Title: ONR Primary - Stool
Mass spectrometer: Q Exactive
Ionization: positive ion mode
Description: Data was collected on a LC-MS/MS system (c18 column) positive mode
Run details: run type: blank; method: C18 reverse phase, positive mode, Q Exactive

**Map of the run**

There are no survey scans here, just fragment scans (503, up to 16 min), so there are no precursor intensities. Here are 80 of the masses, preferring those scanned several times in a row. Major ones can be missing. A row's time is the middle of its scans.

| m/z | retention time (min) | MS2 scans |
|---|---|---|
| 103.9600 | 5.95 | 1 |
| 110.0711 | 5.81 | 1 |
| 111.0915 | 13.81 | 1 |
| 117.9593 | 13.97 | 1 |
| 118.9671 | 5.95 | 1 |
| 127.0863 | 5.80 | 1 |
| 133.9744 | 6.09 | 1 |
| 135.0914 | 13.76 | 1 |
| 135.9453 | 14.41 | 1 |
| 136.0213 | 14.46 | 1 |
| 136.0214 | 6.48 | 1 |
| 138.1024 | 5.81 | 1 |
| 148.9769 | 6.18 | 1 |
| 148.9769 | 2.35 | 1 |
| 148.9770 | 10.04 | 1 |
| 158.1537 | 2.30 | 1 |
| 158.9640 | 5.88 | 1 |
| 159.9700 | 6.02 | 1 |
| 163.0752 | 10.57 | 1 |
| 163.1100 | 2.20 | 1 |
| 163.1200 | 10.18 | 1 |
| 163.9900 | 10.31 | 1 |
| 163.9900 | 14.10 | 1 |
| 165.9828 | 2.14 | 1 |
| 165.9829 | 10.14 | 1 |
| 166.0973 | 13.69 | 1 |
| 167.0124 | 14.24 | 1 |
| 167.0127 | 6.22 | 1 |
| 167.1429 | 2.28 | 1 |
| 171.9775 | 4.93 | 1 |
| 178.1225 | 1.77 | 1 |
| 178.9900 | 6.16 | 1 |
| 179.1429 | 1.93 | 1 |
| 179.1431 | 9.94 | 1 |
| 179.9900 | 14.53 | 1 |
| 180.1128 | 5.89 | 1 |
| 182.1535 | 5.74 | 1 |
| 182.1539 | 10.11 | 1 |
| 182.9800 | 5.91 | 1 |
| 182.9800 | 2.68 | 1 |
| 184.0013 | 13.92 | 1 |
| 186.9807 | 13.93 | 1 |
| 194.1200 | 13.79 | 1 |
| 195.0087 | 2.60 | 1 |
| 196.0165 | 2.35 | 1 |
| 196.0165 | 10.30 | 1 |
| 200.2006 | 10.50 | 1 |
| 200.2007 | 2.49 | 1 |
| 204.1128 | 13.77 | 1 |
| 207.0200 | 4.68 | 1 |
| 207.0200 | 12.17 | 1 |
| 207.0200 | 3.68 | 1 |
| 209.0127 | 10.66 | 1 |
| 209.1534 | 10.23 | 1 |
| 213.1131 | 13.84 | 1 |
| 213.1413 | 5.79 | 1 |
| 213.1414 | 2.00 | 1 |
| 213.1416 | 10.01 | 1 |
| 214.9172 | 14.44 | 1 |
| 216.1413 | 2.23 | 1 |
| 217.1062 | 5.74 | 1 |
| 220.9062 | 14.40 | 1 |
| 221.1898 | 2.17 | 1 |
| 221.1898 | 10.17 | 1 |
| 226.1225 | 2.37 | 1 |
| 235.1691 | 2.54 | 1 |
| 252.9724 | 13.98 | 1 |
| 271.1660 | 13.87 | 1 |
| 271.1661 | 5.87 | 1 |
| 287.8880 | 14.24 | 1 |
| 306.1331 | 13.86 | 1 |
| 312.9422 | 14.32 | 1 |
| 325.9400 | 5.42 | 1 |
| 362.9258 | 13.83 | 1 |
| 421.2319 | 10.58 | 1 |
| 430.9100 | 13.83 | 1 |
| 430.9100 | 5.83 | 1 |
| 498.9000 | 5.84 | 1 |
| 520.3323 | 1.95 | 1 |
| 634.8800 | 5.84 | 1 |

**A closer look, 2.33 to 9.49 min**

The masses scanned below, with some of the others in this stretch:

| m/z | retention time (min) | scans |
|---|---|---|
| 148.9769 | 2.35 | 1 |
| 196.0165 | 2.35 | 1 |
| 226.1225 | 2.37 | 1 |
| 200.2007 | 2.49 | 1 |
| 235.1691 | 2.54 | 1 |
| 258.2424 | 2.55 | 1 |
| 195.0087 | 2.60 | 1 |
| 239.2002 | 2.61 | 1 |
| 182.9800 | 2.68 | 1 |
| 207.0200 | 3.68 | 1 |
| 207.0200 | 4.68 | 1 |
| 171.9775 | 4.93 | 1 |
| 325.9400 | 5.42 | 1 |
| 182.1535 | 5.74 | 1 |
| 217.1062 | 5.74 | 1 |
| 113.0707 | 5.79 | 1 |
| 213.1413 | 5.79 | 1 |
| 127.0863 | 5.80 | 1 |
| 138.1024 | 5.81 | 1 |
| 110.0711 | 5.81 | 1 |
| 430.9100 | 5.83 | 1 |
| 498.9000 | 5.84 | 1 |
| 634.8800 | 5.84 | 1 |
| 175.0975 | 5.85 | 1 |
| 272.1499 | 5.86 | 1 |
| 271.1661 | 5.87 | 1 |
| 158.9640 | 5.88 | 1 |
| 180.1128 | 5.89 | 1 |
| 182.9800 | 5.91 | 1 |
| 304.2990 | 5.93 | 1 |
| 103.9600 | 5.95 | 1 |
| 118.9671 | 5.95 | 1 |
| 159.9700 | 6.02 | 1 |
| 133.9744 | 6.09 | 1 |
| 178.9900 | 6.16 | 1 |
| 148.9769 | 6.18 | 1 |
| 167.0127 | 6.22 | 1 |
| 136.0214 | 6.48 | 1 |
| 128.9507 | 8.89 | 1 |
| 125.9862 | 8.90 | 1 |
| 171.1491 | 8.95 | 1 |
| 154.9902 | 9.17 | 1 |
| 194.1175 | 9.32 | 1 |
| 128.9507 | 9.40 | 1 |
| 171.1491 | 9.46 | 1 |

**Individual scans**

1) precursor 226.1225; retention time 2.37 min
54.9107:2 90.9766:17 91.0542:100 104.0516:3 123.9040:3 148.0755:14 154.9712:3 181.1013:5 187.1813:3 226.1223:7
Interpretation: Likely formula C15H15NO ([M+H]+, ion C15H16NO+).
Possible structures for C15H15NO [M+H]+ (probability):
- N,N-dibenzylformamide, O=CN(Cc1ccccc1)Cc1ccccc1 25%
- N-Benzyl-2-phenylacetamide, O=C(Cc1ccccc1)NCc1ccccc1 12%
- other 63%
Assigned peaks:
- 226.1223 C15H16NO+ precursor
- 181.1013 C14H13+ (loss of CH3NO)
- 148.0755 C9H10NO+ (loss of C6H6)
- 91.0542 C7H7+

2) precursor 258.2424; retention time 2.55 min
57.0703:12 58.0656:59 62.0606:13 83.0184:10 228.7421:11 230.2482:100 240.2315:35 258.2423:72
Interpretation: Likely formula C15H31NO2 ([M+H]+, ion C15H32NO2+).
Possible structures for C15H31NO2 [M+H]+ (probability):
- CCCCCCCCCCCCN(C=O)CCO (in silico) 20%
- other 80%
Assigned peaks:
- 258.2423 C15H32NO2+ precursor
- 240.2315 C15H30NO+ (loss of H2O)
- 230.2482 C14H32NO+ (loss of CO)
- 62.0606 C2H8NO+
- 58.0656 C3H8N+
- 57.0703 C4H9+

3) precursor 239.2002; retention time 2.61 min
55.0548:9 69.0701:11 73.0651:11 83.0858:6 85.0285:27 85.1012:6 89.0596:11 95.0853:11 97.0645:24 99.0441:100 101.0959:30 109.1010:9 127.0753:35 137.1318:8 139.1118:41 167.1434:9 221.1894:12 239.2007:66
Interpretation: Ion formula C15H27O2+; adduct and structure open.
Assigned peaks:
- 239.2007 C15H27O2+ precursor
- 221.1894 C15H25O+ (loss of H2O)
- 167.1434 C11H19O+ (loss of C4H8O)
- 139.1118 C9H15O+
- 137.1318 C10H17+
- 127.0753 C7H11O2+
- 109.1010 C8H13+
- 101.0959 C6H13O+
- 99.0441 C5H7O2+
- 97.0645 C6H9O+
- 95.0853 C7H11+
- 85.1012 C6H13+
- 85.0285 C4H5O2+
- 83.0858 C6H11+
- 73.0651 C4H9O+
- 69.0701 C5H9+
- 55.0548 C4H7+

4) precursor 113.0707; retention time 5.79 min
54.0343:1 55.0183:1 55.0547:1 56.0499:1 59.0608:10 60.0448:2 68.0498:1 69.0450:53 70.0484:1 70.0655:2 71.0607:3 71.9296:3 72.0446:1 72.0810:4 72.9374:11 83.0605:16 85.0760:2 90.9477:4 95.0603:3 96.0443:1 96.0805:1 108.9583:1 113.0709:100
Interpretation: Likely formula C5H8N2O ([M+H]+, ion C5H9N2O+).
Assigned peaks:
- 113.0709 C5H9N2O+ precursor
- 95.0603 C5H7N2+ (loss of H2O)
- 83.0605 C4H7N2+ (loss of CH2O)
- 71.0607 C3H7N2+ (loss of C2H2O)
- 69.0450 C3H5N2+ (loss of C2H4O)
- 59.0608 C2H7N2+ (loss of C3H2O)

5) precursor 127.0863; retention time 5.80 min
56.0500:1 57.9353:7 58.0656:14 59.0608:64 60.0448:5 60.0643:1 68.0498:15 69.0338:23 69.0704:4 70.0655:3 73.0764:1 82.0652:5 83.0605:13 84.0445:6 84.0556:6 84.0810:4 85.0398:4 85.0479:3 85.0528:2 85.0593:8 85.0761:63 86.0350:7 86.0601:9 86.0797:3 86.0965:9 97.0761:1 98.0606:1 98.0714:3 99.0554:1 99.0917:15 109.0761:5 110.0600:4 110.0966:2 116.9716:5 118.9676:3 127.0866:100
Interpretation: Likely formula C6H10N2O ([M+H]+, ion C6H11N2O+).
Possible structures for C6H10N2O [M+H]+ (probability):
- 2,4-dimethyl-4,5-dihydro-1H-pyrimidin-6-one, CC1=NC(C)CC(=O)N1 13%
- 2-methyl-1,4,5,6-tetrahydro-1,3-diazepin-7-one, CC1=NCCCC(=O)N1 6%
- other 81%
Assigned peaks:
- 127.0866 C6H11N2O+ precursor
- 110.0600 C6H8NO+ (loss of NH3)
- 109.0761 C6H9N2+ (loss of H2O)
- 99.0917 C5H11N2+ (loss of CO)
- 86.0601 C4H8NO+ (loss of C2H3N)
- 85.0761 C4H9N2+ (loss of C2H2O)
- 85.0398 C3H5N2O+ (loss of C3H6)
- 84.0810 C5H10N+ (loss of HNCO)
- 84.0445 C4H6NO+ (loss of C2H5N)
- 83.0605 C4H7N2+ (loss of C2H4O)
- 82.0652 C5H8N+ (loss of CH3NO)
- 70.0655 C4H8N+ (loss of C2H3NO)
- 69.0704 C5H9+ (loss of CH2N2O)
- 69.0338 C4H5O+ (loss of C2H6N2)
- 68.0498 C4H6N+ (loss of C2H5NO)
- 60.0448 C2H6NO+ (loss of C4H5N)
- 59.0608 C2H7N2+ (loss of C4H4O)
- 58.0656 C3H8N+ (loss of C3H3NO)

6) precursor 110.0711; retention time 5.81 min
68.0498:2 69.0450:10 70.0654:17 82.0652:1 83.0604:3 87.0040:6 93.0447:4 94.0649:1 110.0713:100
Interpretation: Ion formula C5H8N3+; adduct and structure open.
Assigned peaks:
- 110.0713 C5H8N3+ precursor
- 93.0447 C5H5N2+ (loss of NH3)
- 83.0604 C4H7N2+ (loss of HCN)
- 70.0654 C4H8N+ (loss of CN2)
- 69.0450 C3H5N2+ (loss of C2H3N)
- 68.0498 C4H6N+ (loss of CH2N2)

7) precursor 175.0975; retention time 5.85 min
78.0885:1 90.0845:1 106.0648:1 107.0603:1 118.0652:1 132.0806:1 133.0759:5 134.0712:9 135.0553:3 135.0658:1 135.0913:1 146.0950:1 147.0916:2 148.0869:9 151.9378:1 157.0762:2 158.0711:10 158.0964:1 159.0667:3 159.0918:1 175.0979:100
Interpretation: Ion formula C9H11N4+; adduct and structure open.
Assigned peaks:
- 175.0979 C9H11N4+ precursor
- 159.0667 C8H7N4+ (loss of CH4)
- 158.0711 C9H8N3+ (loss of NH3)
- 148.0869 C8H10N3+ (loss of HCN)
- 135.0913 C8H11N2+ (loss of CN2)
- 135.0658 C6H7N4+ (loss of C3H4)
- 134.0712 C7H8N3+ (loss of C2H3N)
- 133.0759 C8H9N2+ (loss of CH2N2)
- 118.0652 C8H8N+ (loss of CH3N3)
- 107.0603 C6H7N2+ (loss of C3H4N2)
- 106.0648 C7H8N+ (loss of C2H3N3)

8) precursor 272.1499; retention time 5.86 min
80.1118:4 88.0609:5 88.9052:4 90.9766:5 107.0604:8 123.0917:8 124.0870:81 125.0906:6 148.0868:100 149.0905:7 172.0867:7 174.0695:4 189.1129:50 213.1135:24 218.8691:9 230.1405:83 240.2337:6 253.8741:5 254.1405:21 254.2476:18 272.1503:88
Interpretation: Ion formula C14H18N5O+; adduct and structure open. This ion alone may not settle the call.
Assigned peaks:
- 272.1503 C14H18N5O+ precursor
- 254.1405 C14H16N5+ (loss of H2O)
- 230.1405 C12H16N5+ (loss of C2H2O)
- 213.1135 C12H13N4+ (loss of C2H5NO)
- 189.1129 C10H13N4+ (loss of C4H5NO)
- 172.0867 C10H10N3+
- 148.0868 C8H10N3+
- 124.0870 C6H10N3+
- 123.0917 C7H11N2+
- 107.0604 C6H7N2+

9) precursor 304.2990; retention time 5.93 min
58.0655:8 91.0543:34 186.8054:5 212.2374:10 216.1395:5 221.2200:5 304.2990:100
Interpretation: [M]+ of C21H38N: Benzododecinium, CCCCCCCCCCCC[N+](C)(C)Cc1ccccc1, or an isomer much like it.
Assigned peaks:
- 304.2990 C21H38N+ precursor
- 212.2374 C14H30N+ (loss of C7H8)
- 91.0543 C7H7+
- 58.0655 C3H8N+

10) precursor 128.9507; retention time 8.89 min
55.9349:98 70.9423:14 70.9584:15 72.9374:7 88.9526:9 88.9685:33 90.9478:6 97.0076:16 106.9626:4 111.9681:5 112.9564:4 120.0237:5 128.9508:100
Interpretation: Likely inorganic or metal-containing ion.

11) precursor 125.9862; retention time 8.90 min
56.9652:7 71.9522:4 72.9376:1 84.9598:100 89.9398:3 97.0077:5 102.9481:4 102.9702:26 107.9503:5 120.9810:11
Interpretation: Likely calcium adduct ion: CaC3H4NO2+.

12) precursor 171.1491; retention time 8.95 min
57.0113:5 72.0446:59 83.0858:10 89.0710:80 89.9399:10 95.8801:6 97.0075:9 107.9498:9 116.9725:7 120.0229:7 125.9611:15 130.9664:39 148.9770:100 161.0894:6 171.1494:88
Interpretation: Ion formula probably C9H19N2O+.

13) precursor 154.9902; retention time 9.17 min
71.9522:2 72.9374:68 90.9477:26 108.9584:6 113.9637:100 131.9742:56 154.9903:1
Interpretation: Likely inorganic or metal-containing ion.

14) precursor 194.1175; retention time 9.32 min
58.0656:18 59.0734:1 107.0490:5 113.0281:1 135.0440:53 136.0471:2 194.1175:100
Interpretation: [M]+ of C11H16NO2; a weak lead is (4-carboxyphenyl)methyl-trimethylazanium, C[N+](C)(C)Cc1ccc(C(=O)O)cc1 or something close to it.
Possible structures for C11H16NO2 [M]+ (probability):
- (4-carboxyphenyl)methyl-trimethylazanium, C[N+](C)(C)Cc1ccc(C(=O)O)cc1 35%
- (3-carboxyphenyl)methyl-trimethylazanium, C[N+](C)(C)Cc1cccc(C(=O)O)c1 6%
- other 59%
Assigned peaks:
- 194.1175 C11H16NO2+ precursor
- 135.0440 C8H7O2+ (loss of C3H9N)
- 107.0490 C7H7O+ (loss of C4H9NO)
- 58.0656 C3H8N+

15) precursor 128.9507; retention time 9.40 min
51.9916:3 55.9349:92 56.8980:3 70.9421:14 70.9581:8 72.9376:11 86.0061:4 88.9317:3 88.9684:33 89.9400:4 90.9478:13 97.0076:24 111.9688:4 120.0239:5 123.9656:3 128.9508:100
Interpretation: Likely inorganic or metal-containing ion.

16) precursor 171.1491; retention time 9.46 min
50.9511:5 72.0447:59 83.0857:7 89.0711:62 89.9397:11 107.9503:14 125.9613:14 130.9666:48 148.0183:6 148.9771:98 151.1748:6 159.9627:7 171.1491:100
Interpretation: Ion formula probably C9H19N2O+.

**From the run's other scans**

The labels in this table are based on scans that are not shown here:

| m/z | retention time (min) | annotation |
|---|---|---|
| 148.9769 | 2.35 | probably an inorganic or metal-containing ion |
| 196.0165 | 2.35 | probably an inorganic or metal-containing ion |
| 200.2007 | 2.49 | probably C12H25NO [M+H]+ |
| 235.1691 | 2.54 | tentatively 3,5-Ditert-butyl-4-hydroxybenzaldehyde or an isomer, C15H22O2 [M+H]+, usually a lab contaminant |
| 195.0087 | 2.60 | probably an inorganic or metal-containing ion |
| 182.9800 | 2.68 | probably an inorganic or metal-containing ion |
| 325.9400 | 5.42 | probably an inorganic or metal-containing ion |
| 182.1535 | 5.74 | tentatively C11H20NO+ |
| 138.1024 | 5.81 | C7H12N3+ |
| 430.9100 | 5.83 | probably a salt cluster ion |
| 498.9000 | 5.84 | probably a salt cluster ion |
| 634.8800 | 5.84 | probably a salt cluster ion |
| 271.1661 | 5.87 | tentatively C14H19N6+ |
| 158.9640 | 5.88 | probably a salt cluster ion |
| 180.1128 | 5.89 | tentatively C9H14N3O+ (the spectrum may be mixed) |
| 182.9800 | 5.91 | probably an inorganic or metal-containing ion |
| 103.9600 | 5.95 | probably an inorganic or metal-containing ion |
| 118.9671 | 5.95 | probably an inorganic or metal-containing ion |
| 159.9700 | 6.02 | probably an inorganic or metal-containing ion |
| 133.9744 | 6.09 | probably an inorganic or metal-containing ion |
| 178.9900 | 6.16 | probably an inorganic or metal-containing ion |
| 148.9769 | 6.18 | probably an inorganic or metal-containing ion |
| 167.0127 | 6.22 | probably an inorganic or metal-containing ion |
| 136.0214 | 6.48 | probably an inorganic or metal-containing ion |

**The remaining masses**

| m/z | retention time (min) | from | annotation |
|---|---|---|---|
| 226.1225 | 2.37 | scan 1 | probably C15H15NO [M+H]+ |
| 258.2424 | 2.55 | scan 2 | probably C15H31NO2 [M+H]+ |
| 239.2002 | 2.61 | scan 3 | C15H27O2+ |
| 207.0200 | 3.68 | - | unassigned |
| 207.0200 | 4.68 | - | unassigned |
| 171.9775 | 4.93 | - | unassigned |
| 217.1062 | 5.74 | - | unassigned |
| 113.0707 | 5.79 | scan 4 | probably C5H8N2O [M+H]+ |
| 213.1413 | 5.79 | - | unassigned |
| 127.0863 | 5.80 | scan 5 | probably C6H10N2O [M+H]+ |
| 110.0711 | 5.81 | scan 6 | C5H8N3+ |
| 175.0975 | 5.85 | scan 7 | C9H11N4+ |
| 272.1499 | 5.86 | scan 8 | probably C14H18N5O+ |
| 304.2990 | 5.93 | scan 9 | Benzododecinium or an isomer, C21H38N [M]+, usually a lab contaminant |
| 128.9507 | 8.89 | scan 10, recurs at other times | probably an inorganic or metal-containing ion (perhaps background, or a peak's tail) |
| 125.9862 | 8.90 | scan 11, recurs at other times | probably a calcium adduct ion (perhaps background, or a peak's tail) |
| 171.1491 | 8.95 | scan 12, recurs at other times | tentatively C9H19N2O+ (perhaps background, or a peak's tail) |
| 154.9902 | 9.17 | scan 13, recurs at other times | probably an inorganic or metal-containing ion (perhaps background, or a peak's tail) |
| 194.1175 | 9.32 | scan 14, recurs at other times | tentatively (4-carboxyphenyl)methyl-trimethylazanium or an isomer, C11H16NO2 [M]+, usually a lab contaminant (perhaps background, or a peak's tail) |
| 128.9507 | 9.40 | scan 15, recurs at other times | probably an inorganic or metal-containing ion (perhaps background, or a peak's tail) |
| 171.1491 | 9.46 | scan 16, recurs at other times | tentatively C9H19N2O+ (perhaps background, or a peak's tail) |